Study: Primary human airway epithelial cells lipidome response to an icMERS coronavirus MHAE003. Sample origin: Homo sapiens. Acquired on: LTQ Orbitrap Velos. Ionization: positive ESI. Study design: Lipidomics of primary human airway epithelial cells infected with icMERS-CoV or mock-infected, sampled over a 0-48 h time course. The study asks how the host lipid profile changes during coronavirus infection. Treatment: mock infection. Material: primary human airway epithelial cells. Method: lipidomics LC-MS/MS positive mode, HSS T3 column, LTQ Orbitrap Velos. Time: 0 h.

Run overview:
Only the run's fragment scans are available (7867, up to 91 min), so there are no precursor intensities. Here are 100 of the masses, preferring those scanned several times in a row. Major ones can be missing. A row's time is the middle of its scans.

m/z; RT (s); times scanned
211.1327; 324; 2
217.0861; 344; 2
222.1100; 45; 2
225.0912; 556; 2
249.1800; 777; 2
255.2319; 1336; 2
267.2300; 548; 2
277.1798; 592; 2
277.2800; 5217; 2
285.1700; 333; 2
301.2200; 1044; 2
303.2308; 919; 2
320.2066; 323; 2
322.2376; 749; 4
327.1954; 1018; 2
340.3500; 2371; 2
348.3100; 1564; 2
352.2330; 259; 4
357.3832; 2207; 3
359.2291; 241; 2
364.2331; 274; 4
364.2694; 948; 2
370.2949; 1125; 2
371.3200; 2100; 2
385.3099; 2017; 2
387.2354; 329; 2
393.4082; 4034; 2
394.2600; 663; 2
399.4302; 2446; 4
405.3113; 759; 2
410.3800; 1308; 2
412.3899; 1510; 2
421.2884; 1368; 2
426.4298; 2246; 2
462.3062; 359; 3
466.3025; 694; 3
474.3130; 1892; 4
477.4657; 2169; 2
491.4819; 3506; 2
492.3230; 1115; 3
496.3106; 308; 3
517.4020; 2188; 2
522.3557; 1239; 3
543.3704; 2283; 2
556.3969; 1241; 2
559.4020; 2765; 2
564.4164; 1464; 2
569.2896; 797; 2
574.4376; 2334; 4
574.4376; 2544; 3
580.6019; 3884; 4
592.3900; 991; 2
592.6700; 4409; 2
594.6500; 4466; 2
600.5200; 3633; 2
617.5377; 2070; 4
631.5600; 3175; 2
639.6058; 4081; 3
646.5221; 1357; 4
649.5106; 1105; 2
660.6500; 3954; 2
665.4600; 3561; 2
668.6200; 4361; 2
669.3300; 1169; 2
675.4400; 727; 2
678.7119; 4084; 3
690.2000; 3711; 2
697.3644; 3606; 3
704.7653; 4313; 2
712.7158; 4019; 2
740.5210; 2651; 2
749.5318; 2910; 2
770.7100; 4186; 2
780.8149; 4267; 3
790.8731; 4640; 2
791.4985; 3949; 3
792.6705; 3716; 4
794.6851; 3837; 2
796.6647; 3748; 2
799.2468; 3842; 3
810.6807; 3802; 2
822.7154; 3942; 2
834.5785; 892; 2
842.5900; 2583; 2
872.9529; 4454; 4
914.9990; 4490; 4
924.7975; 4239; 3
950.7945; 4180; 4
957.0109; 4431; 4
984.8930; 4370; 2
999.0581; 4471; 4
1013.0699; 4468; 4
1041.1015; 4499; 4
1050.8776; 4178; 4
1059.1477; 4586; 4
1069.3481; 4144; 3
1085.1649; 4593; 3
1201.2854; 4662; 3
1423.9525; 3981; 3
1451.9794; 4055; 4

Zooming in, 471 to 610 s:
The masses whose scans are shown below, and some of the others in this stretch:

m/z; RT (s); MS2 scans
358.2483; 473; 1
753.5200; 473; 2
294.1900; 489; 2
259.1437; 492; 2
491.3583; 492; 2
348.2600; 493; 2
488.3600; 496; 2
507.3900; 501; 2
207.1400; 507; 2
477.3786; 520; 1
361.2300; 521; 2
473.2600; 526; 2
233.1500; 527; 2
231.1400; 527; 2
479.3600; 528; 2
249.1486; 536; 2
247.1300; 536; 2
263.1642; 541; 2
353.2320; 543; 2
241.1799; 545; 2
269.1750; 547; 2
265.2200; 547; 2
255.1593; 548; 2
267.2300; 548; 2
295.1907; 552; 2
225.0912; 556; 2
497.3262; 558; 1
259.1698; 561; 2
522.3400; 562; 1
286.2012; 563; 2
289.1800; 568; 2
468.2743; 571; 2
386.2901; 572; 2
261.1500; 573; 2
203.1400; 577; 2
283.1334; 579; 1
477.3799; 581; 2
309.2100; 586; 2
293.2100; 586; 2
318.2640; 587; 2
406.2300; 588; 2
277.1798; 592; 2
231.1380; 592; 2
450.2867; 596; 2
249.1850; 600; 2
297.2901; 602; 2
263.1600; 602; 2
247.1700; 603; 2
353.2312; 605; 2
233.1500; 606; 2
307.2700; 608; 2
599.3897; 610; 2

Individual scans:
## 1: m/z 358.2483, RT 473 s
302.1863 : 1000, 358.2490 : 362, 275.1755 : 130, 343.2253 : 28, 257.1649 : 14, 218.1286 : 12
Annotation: Likely formula C21H31N3O2 ([M+H]+, ion C21H32N3O2+). Estimated probability 0.97.
Peaks: 358.2490 precursor | 302.1863 C17H24N3O2+ loss of C4H8 | 275.1755 C16H23N2O2+ loss of C5H9N

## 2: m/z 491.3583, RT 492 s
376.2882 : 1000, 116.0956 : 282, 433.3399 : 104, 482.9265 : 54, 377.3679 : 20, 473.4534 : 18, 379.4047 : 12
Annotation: Ion formula probably C27H47N4O4+. Estimated probability 0.55.
Peaks: 433.3399 C26H45N2O3+ loss of CH2N2O | 376.2882 C26H36N2+•

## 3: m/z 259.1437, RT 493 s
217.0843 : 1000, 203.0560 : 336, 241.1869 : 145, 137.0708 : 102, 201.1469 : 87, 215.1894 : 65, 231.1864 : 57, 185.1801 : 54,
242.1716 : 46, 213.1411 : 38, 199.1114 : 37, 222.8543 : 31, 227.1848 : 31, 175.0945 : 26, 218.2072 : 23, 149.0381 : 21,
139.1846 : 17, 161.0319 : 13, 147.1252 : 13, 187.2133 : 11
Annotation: Ion formula C15H19N2O2+; adduct and structure open. A better scan would help confirm this. Some main peaks are unassigned, so the spectrum may be mixed.

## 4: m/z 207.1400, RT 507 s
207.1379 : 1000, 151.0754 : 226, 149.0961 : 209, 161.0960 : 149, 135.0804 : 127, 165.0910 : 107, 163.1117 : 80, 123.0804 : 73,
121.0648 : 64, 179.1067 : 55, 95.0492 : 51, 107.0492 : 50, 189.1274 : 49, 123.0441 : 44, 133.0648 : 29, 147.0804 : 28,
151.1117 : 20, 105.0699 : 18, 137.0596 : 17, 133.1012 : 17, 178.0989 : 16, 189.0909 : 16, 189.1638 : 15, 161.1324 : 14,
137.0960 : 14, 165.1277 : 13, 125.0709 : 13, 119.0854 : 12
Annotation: Likely formula C13H18O2 ([M+H]+, ion C13H19O2+). Estimated probability 0.76.
Peaks: 207.1379 precursor | 189.1274 C13H17O+ loss of H2O | 179.1067 C11H15O2+ loss of C2H4 | 165.1277 C11H17O+ loss of C2H2O | 165.0910 C10H13O2+ loss of C3H6 | 163.1117 C11H15O+ loss of C2H4O | 161.1324 C12H17+ loss of CH2O2 | 161.0960 C11H13O+ loss of C2H6O | 151.1117 C10H15O+ loss of C3H4O | 151.0754 C9H11O2+ loss of C4H8 | 149.0961 C10H13O+ loss of C3H6O | 147.0804 C10H11O+ loss of C3H8O | 137.0960 C9H13O+ loss of C4H6O | 137.0596 C8H9O2+ loss of C5H10 | 135.0804 C9H11O+ loss of C4H8O | 133.1012 C10H13+ loss of C3H6O2 | 133.0648 C9H9O+ loss of C4H10O | 123.0804 C8H11O+ loss of C5H8O | 123.0441 C7H7O2+ loss of C6H12 | 121.0648 C8H9O+ loss of C5H10O | 119.0854 C9H11+ loss of C4H8O2 | 107.0492 C7H7O+ | 105.0699 C8H9+ | 95.0492 C6H7O+

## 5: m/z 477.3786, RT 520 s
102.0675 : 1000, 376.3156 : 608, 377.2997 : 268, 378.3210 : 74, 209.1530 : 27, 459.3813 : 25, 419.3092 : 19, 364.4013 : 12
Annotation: Ranked ion formulas (unconfirmed): C26H53O7+, score 0.24.

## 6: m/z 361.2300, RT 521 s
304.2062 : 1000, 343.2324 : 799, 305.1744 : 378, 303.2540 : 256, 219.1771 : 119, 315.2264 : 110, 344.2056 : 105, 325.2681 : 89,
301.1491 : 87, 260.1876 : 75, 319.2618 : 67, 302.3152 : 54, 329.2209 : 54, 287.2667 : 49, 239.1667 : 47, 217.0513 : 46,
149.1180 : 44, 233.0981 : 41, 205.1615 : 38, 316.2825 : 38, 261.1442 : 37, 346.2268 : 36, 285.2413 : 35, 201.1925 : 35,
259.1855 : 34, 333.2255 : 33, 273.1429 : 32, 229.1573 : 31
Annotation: Losses from the precursor: NH3 to 344.2056, CH2O2 to 315.2264.

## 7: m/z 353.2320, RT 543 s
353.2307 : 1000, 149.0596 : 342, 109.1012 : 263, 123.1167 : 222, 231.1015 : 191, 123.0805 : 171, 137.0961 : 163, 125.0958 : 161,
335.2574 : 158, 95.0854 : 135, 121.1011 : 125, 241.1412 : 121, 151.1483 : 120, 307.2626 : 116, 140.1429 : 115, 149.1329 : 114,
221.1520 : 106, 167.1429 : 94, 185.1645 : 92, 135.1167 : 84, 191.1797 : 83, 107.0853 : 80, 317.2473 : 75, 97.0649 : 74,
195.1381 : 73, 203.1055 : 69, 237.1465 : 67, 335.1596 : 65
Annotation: Ion formula C20H33O5+; adduct and structure open. Estimated probability 0.97.
Peaks: 353.2307 precursor | 221.1520 C14H21O2+ | 195.1381 C12H19O2+ | 191.1797 C14H23+ | 167.1429 C11H19O+ | 151.1483 C11H19+ | 149.1329 C11H17+ | 149.0596 C9H9O2+ | 137.0961 C9H13O+ | 135.1167 C10H15+ | 125.0958 C8H13O+ | 123.1167 C9H15+ | 123.0805 C8H11O+ | 121.1011 C9H13+ | 109.1012 C8H13+ | 107.0853 C8H11+ | 97.0649 C6H9O+ | 95.0854 C7H11+

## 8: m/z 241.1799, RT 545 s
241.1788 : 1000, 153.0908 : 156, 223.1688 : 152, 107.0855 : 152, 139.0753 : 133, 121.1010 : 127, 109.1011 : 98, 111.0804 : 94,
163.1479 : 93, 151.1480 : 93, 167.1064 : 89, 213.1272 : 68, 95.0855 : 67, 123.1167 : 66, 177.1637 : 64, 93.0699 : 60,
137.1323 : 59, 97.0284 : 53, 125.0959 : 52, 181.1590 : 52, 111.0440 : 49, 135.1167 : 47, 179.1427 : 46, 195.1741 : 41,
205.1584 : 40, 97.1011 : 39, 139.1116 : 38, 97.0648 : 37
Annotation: Ion formula C14H25O3+; adduct and structure open. Estimated probability 1.00.
Peaks: 241.1788 precursor | 223.1688 C14H23O2+ loss of H2O | 205.1584 C14H21O+ loss of 2 H2O | 195.1741 C13H23O+ loss of CH2O2 | 181.1590 C12H21O+ loss of C2H4O2 | 179.1427 C12H19O+ loss of C2H6O2 | 177.1637 C13H21+ loss of CH2O2 + H2O | 167.1064 C10H15O2+ loss of C4H10O | 163.1479 C12H19+ loss of C2H6O3 | 153.0908 C9H13O2+ loss of C5H12O | 151.1480 C11H19+ loss of C3H6O3 | 139.1116 C9H15O+ | 139.0753 C8H11O2+ | 137.1323 C10H17+ | 135.1167 C10H15+ | 125.0959 C8H13O+ | 123.1167 C9H15+ | 121.1010 C9H13+ | 111.0804 C7H11O+ | 111.0440 C6H7O2+ | 109.1011 C8H13+ | 107.0855 C8H11+ | 97.1011 C7H13+ | 97.0648 C6H9O+ | 97.0284 C5H5O2+ | 95.0855 C7H11+ | 93.0699 C7H9+

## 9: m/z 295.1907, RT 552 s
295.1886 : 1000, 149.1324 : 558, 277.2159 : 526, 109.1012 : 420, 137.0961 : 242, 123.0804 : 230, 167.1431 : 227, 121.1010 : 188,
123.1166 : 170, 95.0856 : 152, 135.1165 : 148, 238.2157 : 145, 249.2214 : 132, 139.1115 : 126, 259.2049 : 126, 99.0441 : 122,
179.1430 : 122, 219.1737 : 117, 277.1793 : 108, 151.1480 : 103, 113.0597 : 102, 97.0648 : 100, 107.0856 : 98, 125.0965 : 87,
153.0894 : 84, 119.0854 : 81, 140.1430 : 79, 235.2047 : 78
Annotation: Ion formula C17H27O4+; adduct and structure open. Estimated probability 0.98.
Peaks: 295.1886 precursor | 277.1793 C17H25O3+ loss of H2O | 219.1737 C15H23O+ loss of C2H4O3 | 179.1430 C12H19O+ | 167.1431 C11H19O+ | 151.1480 C11H19+ | 149.1324 C11H17+ | 139.1115 C9H15O+ | 137.0961 C9H13O+ | 135.1165 C10H15+ | 125.0965 C8H13O+ | 123.1166 C9H15+ | 123.0804 C8H11O+ | 121.1010 C9H13+ | 119.0854 C9H11+ | 113.0597 C6H9O2+ | 109.1012 C8H13+ | 107.0856 C8H11+ | 99.0441 C5H7O2+ | 97.0648 C6H9O+ | 95.0856 C7H11+

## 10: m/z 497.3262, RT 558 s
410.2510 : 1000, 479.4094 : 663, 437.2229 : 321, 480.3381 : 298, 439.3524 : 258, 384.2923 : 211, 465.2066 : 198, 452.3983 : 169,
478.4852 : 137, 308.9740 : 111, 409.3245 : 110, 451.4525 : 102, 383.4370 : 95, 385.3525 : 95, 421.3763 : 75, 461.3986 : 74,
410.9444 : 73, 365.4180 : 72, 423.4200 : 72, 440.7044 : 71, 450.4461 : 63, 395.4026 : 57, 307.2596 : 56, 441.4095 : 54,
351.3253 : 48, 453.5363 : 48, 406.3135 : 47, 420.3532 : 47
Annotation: Ion formula probably C32H41N4O+. Some main peaks are unassigned, so the spectrum may be mixed.

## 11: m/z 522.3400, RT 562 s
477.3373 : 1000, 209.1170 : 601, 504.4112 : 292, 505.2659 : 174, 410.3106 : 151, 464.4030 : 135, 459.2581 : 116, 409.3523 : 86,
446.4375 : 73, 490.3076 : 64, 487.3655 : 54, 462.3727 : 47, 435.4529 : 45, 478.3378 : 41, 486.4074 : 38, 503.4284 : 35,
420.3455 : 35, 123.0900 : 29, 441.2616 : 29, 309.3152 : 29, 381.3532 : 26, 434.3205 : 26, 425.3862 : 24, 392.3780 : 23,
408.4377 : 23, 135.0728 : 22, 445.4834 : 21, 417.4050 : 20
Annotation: Ion formula probably C27H49NNaO7+. Some main peaks are unassigned, so the spectrum may be mixed.

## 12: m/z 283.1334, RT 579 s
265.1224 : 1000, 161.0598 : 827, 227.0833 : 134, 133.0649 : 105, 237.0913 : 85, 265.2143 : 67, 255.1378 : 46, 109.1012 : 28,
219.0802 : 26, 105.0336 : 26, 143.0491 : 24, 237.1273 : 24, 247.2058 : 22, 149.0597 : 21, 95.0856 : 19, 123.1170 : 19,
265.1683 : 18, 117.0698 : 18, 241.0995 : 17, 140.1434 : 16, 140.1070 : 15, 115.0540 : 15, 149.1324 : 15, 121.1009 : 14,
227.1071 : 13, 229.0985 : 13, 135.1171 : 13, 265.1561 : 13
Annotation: Ion formula C18H19O3+; adduct and structure open. Estimated probability 0.92.
Peaks: 265.1224 C18H17O2+ loss of H2O | 255.1378 C17H19O2+ loss of CO | 237.0913 C16H13O2+ loss of C2H6O | 161.0598 C10H9O2+ | 133.0649 C9H9O+

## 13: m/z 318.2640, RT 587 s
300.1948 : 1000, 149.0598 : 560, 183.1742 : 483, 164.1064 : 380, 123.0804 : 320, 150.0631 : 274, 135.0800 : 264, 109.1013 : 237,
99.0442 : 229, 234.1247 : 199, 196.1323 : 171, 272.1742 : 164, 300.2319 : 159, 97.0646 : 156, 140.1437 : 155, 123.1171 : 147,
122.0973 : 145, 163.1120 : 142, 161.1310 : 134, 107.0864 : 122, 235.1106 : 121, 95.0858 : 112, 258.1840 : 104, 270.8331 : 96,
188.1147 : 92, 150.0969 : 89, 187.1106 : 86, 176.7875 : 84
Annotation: By mass alone: 140.1437 C9H18N+, 109.1013 C8H13+, 107.0864 C8H11+, 95.0858 C7H11+.

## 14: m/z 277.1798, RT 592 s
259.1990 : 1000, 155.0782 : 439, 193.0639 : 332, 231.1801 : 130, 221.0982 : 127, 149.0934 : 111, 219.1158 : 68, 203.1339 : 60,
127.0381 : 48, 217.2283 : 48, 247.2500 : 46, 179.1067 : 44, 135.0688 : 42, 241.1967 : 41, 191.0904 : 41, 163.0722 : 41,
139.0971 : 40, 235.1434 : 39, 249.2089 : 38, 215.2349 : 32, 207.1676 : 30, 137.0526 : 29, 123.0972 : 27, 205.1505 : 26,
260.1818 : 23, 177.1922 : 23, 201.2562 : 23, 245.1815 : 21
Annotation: Ion formula C17H25O3+; adduct and structure open. A better scan would help confirm this. Some main peaks are unassigned, so the spectrum may be mixed.

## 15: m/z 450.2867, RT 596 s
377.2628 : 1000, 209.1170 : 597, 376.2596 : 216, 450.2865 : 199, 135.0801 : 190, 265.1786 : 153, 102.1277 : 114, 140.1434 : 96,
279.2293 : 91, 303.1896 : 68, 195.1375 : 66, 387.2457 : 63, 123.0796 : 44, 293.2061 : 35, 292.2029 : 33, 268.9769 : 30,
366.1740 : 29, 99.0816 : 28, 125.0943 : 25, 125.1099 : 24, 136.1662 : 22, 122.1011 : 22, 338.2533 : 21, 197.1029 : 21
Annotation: By mass alone: 140.1434 C9H18N+, 102.1277 C6H16N+.

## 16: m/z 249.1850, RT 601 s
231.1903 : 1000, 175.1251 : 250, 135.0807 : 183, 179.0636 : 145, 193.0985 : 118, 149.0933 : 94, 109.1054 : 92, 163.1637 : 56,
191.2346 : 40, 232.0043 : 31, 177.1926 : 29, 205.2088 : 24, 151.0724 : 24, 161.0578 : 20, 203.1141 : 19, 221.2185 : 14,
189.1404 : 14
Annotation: Ion formula C16H25O2+; adduct and structure open. A better scan would help confirm this. Some main peaks are unassigned, so the spectrum may be mixed.

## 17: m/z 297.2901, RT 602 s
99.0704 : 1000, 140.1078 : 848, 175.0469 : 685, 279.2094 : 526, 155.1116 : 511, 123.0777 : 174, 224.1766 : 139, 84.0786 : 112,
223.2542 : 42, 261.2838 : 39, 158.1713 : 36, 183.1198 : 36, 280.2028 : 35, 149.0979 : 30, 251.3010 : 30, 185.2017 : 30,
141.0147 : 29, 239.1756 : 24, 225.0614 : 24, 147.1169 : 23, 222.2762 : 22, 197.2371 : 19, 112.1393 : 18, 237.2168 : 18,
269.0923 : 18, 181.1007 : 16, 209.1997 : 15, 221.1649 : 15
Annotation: Ion formula C18H37N2O+; adduct and structure open. A better scan would help confirm this. Some main peaks are unassigned, so the spectrum may be mixed.

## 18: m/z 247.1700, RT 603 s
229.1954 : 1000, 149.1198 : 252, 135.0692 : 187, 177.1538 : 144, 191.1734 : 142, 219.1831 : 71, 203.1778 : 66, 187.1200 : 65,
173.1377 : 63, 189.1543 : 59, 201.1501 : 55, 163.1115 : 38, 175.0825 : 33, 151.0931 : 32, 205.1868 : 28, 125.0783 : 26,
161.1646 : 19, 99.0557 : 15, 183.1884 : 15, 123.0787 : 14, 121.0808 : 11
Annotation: Ion formula C16H23O2+; adduct and structure open. A better scan would help confirm this. Some main peaks are unassigned, so the spectrum may be mixed.

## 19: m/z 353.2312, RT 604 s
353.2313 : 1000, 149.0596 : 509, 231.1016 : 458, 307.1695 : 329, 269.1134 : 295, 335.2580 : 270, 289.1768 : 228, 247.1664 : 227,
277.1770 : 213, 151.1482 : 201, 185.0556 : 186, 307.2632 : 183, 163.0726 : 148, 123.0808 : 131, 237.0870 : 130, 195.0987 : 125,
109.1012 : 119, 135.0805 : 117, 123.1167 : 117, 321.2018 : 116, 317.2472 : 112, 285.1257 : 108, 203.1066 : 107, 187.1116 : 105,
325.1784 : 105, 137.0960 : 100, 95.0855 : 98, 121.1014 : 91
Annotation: Ion formula probably C20H33O5+. This spectrum alone may not be enough to confirm it. Some main peaks are unassigned, so the spectrum may be mixed.

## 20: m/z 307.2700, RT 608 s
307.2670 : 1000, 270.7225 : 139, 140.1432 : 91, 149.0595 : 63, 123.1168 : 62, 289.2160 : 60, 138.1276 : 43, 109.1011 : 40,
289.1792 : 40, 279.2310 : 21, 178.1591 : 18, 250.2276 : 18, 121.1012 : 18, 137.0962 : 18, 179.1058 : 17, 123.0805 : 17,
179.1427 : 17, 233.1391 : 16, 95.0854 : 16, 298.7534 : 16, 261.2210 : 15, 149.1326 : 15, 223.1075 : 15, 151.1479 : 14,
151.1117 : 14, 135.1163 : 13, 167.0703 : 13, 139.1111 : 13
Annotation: By mass alone: 140.1432 C9H18N+, 95.0854 C7H11+.

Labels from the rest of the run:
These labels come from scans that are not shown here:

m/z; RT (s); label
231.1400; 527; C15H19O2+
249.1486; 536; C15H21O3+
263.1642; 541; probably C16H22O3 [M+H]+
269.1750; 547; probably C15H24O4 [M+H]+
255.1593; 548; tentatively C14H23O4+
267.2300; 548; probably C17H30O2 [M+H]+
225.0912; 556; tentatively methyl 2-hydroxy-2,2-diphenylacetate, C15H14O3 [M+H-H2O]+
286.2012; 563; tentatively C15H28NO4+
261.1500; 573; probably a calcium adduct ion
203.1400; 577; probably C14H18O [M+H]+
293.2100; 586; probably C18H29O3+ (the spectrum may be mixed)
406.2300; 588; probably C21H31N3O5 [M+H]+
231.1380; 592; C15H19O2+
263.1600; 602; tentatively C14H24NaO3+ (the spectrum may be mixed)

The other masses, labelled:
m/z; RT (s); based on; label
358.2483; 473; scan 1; probably C21H31N3O2 [M+H]+
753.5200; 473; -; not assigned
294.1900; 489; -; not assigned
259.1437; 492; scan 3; probably C15H19N2O2+ (the spectrum may be mixed)
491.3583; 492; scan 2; tentatively C27H47N4O4+
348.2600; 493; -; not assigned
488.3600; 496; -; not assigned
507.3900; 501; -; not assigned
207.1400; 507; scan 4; probably C13H18O2 [M+H]+
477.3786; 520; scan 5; not assigned
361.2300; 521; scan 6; not assigned
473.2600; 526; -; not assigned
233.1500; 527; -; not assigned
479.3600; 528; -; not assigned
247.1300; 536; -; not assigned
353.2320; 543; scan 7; C20H33O5+
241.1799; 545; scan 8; C14H25O3+
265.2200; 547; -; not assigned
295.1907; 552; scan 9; C17H27O4+
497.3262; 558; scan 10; tentatively C32H41N4O+ (the spectrum may be mixed)
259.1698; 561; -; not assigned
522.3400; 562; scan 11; tentatively C27H49NNaO7+ (the spectrum may be mixed)
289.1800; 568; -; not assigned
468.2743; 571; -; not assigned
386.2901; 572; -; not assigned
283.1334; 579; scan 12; C18H19O3+
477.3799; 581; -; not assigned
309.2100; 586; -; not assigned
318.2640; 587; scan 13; not assigned
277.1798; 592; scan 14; probably C17H25O3+ (the spectrum may be mixed)
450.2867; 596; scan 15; not assigned
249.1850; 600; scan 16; probably C16H25O2+ (the spectrum may be mixed)
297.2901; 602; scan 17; probably C18H37N2O+ (the spectrum may be mixed)
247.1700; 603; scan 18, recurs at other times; probably C16H23O2+ (the spectrum may be mixed) (perhaps background, or a peak's tail)
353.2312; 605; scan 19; tentatively C20H33O5+ (the spectrum may be mixed)
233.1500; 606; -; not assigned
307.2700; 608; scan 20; not assigned
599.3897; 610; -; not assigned